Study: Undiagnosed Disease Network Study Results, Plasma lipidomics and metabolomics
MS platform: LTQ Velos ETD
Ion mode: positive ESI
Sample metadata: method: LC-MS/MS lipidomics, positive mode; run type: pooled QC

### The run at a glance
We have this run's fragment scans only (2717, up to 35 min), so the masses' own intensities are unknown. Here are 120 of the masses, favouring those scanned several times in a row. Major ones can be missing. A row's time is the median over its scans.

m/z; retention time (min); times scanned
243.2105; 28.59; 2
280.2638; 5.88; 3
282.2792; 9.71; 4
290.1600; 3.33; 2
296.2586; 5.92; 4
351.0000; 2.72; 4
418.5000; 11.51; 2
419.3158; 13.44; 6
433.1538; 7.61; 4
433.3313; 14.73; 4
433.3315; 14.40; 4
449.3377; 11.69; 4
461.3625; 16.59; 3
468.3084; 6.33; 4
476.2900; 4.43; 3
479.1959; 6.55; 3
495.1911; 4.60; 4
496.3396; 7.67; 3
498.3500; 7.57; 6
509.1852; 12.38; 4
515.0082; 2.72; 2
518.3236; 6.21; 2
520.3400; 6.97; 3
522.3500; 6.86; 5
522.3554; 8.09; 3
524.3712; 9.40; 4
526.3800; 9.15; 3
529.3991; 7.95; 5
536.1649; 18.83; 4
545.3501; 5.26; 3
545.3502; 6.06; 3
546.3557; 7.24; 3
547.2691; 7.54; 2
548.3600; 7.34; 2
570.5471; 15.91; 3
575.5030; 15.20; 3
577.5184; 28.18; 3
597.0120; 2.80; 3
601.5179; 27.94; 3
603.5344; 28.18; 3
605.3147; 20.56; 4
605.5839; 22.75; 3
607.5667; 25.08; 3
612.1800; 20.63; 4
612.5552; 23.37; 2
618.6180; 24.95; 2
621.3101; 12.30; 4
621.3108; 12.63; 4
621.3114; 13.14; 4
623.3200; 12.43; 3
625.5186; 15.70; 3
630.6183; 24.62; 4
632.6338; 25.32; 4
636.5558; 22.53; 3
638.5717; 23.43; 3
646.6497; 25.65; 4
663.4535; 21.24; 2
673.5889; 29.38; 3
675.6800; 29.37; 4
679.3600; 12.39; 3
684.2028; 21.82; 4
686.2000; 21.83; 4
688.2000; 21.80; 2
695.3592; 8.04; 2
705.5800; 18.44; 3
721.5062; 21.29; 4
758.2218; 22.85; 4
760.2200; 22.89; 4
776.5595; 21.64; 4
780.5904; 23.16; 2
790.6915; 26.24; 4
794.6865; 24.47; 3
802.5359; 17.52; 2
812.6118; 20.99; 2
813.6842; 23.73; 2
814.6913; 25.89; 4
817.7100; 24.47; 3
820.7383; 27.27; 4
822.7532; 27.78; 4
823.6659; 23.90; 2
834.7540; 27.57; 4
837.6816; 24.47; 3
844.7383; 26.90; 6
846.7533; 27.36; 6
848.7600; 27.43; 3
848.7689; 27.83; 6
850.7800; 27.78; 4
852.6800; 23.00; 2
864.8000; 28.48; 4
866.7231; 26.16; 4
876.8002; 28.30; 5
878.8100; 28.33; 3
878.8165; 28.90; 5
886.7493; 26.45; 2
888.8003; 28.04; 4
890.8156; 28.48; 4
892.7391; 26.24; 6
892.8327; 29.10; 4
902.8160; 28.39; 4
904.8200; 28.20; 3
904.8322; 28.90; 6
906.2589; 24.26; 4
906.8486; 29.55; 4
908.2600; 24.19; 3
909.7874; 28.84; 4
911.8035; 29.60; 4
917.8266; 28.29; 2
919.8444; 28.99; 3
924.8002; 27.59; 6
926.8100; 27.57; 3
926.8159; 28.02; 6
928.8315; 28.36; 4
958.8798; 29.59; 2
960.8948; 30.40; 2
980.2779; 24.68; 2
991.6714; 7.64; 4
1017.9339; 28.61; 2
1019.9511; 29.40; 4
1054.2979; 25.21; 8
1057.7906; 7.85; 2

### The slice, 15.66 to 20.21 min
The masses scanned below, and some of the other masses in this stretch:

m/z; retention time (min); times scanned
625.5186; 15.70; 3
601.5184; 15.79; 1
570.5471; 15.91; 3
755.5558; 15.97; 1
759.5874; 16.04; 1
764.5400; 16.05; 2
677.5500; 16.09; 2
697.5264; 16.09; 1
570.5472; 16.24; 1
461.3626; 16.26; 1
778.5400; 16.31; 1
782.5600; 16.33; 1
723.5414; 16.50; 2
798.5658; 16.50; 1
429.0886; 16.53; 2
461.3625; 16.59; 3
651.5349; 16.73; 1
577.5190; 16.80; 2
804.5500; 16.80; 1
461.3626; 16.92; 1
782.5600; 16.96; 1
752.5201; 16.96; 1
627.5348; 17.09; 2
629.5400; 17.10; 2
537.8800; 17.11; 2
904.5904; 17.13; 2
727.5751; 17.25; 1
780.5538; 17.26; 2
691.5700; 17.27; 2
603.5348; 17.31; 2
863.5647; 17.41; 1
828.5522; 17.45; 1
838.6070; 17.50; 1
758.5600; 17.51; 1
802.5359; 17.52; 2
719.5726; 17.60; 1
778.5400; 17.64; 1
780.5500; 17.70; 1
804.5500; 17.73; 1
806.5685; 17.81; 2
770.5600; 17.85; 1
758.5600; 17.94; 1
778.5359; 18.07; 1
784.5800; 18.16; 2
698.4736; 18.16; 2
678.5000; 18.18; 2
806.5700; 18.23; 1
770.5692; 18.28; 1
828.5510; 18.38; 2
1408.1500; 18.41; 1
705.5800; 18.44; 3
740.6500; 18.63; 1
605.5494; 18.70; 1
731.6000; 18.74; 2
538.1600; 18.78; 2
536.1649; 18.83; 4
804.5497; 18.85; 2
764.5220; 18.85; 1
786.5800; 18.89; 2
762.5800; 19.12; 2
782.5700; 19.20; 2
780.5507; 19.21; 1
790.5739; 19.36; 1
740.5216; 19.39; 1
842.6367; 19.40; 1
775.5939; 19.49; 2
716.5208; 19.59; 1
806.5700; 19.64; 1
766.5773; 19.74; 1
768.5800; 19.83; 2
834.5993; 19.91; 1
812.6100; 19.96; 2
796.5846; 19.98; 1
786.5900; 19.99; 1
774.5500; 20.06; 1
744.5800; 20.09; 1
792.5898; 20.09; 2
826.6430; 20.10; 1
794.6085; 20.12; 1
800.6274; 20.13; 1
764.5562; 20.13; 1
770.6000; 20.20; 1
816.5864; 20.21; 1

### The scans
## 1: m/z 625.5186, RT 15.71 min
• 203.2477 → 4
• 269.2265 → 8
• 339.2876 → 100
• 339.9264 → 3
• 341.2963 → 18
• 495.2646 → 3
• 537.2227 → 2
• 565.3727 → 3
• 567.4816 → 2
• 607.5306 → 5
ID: Ion formula probably C41H69O4+.

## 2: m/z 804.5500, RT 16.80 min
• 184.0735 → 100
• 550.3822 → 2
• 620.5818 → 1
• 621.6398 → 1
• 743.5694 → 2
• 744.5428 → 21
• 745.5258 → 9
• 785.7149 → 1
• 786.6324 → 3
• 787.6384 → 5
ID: Lipid: PC 38:7 (C46H78NO8P, [M+H]+).

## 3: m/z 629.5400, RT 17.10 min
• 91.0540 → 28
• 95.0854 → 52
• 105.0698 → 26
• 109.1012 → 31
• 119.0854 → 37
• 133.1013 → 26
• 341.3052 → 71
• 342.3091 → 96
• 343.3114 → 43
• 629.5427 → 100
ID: Ion formula probably C41H71O4+. What was isolated is the M+2 isotope of that ion.

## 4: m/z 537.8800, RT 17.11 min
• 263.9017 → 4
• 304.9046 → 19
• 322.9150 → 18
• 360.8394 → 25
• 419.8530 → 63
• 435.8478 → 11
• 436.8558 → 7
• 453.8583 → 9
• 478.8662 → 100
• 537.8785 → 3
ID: Likely inorganic or metal-containing ion.

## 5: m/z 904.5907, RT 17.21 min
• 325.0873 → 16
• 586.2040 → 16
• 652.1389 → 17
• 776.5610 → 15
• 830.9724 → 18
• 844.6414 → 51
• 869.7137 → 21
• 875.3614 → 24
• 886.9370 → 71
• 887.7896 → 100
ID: Fragment formulas: 776.5610 C45H79NO7P+, 325.0873 C22H13O3+. Ion formula probably C47H87NO13P+. Some main peaks are unassigned, so the spectrum may be mixed.

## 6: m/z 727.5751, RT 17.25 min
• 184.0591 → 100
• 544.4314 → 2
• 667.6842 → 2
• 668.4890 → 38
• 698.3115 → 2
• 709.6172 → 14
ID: Ion formula probably C41H80N2O6P+. A better scan would help confirm this.

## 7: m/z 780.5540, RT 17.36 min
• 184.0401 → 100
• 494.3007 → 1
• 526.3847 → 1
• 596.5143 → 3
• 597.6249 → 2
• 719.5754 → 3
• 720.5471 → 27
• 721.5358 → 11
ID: Likely the lipid PC 36:5 (C44H78NO8P, [M+H]+).

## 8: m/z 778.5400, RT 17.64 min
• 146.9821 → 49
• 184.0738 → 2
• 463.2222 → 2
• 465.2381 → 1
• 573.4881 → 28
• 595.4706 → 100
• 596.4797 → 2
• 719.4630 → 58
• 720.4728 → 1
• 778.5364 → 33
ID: Assigned ions: 719.4630 C39H69NaO8P+, 573.4881 C37H65O4+, 146.9821 C2H5NaO4P+. Ion formula probably C42H78NNaO8P+. Class: Glycerophospholipids.

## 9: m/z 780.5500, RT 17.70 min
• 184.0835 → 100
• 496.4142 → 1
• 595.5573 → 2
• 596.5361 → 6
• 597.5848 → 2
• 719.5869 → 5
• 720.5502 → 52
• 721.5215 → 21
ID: Ion formula probably C44H79NO8P+. Some main peaks are unassigned, so the spectrum may be mixed.

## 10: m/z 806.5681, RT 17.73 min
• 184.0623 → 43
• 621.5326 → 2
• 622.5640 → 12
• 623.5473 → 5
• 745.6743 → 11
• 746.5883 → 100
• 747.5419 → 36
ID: Ion formula probably C46H81NO8P+.

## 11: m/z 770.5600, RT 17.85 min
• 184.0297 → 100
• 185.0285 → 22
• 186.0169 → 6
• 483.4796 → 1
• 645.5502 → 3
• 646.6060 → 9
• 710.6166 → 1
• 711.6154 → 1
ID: Ion formula probably C43H79NO8P+. What was isolated is the M+2 isotope of that ion.

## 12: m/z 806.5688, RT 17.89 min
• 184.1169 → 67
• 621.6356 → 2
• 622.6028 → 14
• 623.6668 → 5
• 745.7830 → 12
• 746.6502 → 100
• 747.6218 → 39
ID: Ion formula probably C46H81NO8P+. Some main peaks are unassigned, so the spectrum may be mixed.

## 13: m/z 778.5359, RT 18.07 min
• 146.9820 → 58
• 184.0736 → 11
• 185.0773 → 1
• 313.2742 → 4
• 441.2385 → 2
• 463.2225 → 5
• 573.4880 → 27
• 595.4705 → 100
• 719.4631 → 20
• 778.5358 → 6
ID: Neutral losses: C3H9N to 719.4631. Ion formula probably C42H78NNaO8P+. Class: Glycerophospholipids.

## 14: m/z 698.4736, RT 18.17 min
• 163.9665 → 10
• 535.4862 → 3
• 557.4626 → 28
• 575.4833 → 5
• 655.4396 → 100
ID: Ion formula C36H70NNaO8P+; adduct and structure open. A better scan would help confirm this. Some main peaks are unassigned, so the spectrum may be mixed.

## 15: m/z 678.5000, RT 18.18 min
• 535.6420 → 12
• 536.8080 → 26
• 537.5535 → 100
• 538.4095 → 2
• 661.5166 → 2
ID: Likely inorganic or metal-containing ion.

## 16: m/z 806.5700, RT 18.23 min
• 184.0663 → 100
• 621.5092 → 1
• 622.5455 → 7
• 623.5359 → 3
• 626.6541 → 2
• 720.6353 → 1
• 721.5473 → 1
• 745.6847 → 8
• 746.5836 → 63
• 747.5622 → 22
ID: Ion formula probably C46H81NO8P+.

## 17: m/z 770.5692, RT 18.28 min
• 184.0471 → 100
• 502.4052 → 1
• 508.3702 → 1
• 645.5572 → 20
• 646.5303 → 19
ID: Ion formula probably C43H81NO8P+. A better scan would help confirm this. Some main peaks are unassigned, so the spectrum may be mixed.

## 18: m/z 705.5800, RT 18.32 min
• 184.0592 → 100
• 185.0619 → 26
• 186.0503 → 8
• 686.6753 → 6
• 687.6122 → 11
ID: Ion formula probably C40H82O7P+. A better scan would help confirm this.

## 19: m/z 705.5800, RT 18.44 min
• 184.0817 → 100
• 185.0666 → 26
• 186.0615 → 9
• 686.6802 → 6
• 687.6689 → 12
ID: Ion formula probably C40H82O7P+. A better scan would help confirm this. Some main peaks are unassigned, so the spectrum may be mixed.

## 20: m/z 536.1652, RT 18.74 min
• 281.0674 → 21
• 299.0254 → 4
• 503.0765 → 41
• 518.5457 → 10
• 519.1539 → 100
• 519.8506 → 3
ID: Likely siloxane background ion. A better scan would help confirm this.

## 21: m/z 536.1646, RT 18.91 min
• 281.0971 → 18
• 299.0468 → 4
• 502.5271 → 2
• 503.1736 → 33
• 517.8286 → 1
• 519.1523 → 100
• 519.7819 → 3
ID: Likely siloxane background ion. A better scan would help confirm this.

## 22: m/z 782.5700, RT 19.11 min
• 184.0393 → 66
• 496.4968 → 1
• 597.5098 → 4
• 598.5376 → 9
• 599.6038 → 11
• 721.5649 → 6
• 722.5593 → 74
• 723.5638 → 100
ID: Ion formula C44H81NO8P+; adduct and structure open.

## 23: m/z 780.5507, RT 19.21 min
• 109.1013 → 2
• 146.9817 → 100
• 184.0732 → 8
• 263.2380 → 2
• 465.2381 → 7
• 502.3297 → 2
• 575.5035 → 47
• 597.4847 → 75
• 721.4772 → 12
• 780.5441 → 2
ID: Neutral losses: C3H9N to 721.4772. C42H80NNaO8P+; most likely C42H80NO8P as [M+Na]+. No structure assigned. Class: Glycerophospholipids.

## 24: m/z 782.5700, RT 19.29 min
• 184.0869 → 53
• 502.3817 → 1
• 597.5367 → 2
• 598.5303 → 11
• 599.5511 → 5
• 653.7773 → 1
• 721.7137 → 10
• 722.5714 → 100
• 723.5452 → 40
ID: Ion formula probably C44H81NO8P+. A better scan would help confirm this.

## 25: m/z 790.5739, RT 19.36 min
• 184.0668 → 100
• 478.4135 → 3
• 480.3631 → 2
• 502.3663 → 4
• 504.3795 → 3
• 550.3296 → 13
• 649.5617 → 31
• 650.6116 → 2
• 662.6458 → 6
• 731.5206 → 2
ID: Ion formula probably C46H81NO7P+. Some main peaks are unassigned, so the spectrum may be mixed.

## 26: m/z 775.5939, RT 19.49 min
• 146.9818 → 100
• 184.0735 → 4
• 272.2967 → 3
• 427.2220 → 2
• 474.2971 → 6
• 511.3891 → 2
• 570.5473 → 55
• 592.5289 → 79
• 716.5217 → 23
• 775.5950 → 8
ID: Neutral losses: C3H9N to 716.5217. Ion formula probably C42H84N2O8P+. A better scan would help confirm this.

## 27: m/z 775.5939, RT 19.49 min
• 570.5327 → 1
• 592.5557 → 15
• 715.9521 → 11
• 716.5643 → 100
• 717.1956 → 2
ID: Ion formula probably C42H84N2O8P+. A better scan would help confirm this.

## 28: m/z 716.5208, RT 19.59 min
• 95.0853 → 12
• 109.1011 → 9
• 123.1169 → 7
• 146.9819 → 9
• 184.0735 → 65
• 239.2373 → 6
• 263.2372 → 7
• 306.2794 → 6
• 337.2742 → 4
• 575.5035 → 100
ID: Ion formula C39H75NO8P+; adduct and structure open. Class: Glycerophospholipids.

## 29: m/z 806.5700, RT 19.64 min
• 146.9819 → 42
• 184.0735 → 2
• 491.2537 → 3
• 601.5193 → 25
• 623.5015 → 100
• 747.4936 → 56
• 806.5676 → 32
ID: Fragments: 747.4936 C41H73NaO8P+, 146.9819 C2H5NaO4P+. Likely the lipid PC 36:3 (C44H82NO8P, [M+Na]+).

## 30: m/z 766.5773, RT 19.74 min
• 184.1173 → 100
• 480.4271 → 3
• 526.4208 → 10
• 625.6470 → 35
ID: Ion formula probably C44H81NO7P+. A better scan would help confirm this. Some main peaks are unassigned, so the spectrum may be mixed.

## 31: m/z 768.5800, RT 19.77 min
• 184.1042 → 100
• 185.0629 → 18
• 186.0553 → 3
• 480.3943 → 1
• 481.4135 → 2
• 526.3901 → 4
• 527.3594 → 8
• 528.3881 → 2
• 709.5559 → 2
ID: Ion formula probably C44H81NO7P+. What was isolated is the M+2 isotope of that ion.

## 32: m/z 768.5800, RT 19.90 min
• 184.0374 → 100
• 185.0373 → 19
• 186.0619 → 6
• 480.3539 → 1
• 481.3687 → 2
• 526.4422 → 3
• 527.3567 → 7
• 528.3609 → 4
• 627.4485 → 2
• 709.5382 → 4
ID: Ion formula probably C44H81NO7P+. What was isolated is the M+2 isotope of that ion.

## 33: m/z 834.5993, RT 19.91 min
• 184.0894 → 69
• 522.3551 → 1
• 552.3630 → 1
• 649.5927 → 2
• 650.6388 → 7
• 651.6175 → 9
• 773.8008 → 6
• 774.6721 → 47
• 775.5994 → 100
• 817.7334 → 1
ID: Ion formula probably C48H85NO8P+.

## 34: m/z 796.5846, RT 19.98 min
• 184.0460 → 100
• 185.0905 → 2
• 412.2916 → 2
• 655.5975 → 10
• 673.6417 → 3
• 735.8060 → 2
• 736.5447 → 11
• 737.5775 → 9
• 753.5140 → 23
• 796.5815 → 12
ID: Ion formula probably C45H83NO8P+. A better scan would help confirm this.

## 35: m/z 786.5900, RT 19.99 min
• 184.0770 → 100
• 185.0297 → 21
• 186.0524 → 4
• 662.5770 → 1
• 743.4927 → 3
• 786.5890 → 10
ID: Ion formula probably C44H83NO8P+. What was isolated is the M+2 isotope of that ion.

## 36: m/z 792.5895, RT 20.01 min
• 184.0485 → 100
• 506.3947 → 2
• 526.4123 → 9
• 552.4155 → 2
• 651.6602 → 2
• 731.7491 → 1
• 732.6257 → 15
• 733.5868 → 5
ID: Ion formula probably C46H83NO7P+.

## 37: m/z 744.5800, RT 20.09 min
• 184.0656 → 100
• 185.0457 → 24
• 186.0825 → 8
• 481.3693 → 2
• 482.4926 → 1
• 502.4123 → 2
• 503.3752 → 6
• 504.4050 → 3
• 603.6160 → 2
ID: Ion formula probably C42H81NO7P+. What was isolated is the M+2 isotope of that ion.

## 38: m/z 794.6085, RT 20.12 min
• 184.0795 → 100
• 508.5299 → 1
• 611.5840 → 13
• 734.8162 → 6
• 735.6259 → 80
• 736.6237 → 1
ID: Ion formula probably C46H85NO7P+. A better scan would help confirm this. Some main peaks are unassigned, so the spectrum may be mixed.

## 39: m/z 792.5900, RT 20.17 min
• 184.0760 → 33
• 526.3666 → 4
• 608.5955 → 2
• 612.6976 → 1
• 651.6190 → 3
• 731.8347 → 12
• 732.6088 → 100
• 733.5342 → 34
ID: Ion formula probably C46H83NO7P+. A better scan would help confirm this.

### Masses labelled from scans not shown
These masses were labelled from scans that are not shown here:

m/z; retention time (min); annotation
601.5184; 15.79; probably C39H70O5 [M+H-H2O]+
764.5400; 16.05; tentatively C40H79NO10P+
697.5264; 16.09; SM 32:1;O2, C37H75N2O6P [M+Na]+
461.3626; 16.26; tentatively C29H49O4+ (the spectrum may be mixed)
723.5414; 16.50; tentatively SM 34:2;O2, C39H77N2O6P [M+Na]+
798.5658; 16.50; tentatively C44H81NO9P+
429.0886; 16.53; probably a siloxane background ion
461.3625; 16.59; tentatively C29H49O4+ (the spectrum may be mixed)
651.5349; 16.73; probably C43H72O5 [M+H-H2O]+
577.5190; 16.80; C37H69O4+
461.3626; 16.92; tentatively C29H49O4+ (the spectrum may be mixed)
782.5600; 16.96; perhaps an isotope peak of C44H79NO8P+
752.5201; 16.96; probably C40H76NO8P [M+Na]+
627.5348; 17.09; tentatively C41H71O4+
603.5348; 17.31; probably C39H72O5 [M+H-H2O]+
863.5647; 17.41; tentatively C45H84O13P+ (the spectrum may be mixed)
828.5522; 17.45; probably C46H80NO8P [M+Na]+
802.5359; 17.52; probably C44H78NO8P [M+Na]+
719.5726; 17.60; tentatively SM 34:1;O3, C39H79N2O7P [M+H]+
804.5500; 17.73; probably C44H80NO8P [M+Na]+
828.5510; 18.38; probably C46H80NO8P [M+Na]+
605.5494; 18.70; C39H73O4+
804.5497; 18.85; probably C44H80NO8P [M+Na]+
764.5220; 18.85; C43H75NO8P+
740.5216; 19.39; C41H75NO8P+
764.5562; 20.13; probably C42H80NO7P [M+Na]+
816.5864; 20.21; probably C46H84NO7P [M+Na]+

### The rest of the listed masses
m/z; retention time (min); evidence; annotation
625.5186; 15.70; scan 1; tentatively C41H69O4+
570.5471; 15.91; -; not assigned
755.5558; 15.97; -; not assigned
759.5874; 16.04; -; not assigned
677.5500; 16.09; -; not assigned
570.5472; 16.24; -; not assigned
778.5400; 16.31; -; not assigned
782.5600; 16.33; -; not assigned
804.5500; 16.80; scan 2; PC 38:7, C46H78NO8P [M+H]+
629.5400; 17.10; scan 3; perhaps an isotope peak of C41H71O4+
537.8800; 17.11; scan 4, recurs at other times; probably an inorganic or metal-containing ion (perhaps background, or a peak's tail)
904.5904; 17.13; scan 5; tentatively C47H87NO13P+ (the spectrum may be mixed)
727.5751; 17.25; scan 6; tentatively C41H80N2O6P+
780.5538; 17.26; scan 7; likely PC 36:5, C44H78NO8P [M+H]+
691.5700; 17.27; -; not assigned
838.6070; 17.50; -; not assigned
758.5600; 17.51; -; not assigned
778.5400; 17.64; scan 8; tentatively C42H78NNaO8P+
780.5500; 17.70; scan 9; tentatively C44H79NO8P+ (the spectrum may be mixed)
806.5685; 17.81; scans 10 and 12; tentatively C46H81NO8P+
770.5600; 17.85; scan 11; perhaps an isotope peak of C43H79NO8P+
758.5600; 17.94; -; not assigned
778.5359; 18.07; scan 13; tentatively C42H78NNaO8P+
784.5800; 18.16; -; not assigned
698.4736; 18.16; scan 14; probably C36H70NNaO8P+ (the spectrum may be mixed)
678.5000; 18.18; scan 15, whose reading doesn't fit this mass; not assigned
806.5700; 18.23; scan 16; tentatively C46H81NO8P+
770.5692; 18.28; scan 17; tentatively C43H81NO8P+ (the spectrum may be mixed)
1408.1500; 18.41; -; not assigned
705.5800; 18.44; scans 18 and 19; tentatively C40H82O7P+
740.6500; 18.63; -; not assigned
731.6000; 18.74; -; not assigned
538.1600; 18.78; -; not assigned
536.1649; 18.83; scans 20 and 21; probably a siloxane background ion
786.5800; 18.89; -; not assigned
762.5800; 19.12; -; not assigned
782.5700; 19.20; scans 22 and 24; probably C44H81NO8P+
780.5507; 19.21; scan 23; probably C42H80NO8P [M+Na]+
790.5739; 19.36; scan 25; tentatively C46H81NO7P+ (the spectrum may be mixed)
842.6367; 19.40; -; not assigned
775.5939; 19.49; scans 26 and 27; tentatively C42H84N2O8P+
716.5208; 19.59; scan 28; C39H75NO8P+
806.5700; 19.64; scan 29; likely PC 36:3, C44H82NO8P [M+Na]+
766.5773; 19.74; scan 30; tentatively C44H81NO7P+ (the spectrum may be mixed)
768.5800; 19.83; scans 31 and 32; perhaps an isotope peak of C44H81NO7P+
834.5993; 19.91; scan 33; tentatively C48H85NO8P+
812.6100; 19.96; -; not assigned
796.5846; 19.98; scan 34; tentatively C45H83NO8P+
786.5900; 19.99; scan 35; perhaps an isotope peak of C44H83NO8P+
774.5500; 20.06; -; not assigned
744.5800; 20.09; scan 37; perhaps an isotope peak of C42H81NO7P+
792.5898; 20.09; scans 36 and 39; tentatively C46H83NO7P+
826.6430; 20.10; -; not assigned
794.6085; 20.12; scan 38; tentatively C46H85NO7P+ (the spectrum may be mixed)
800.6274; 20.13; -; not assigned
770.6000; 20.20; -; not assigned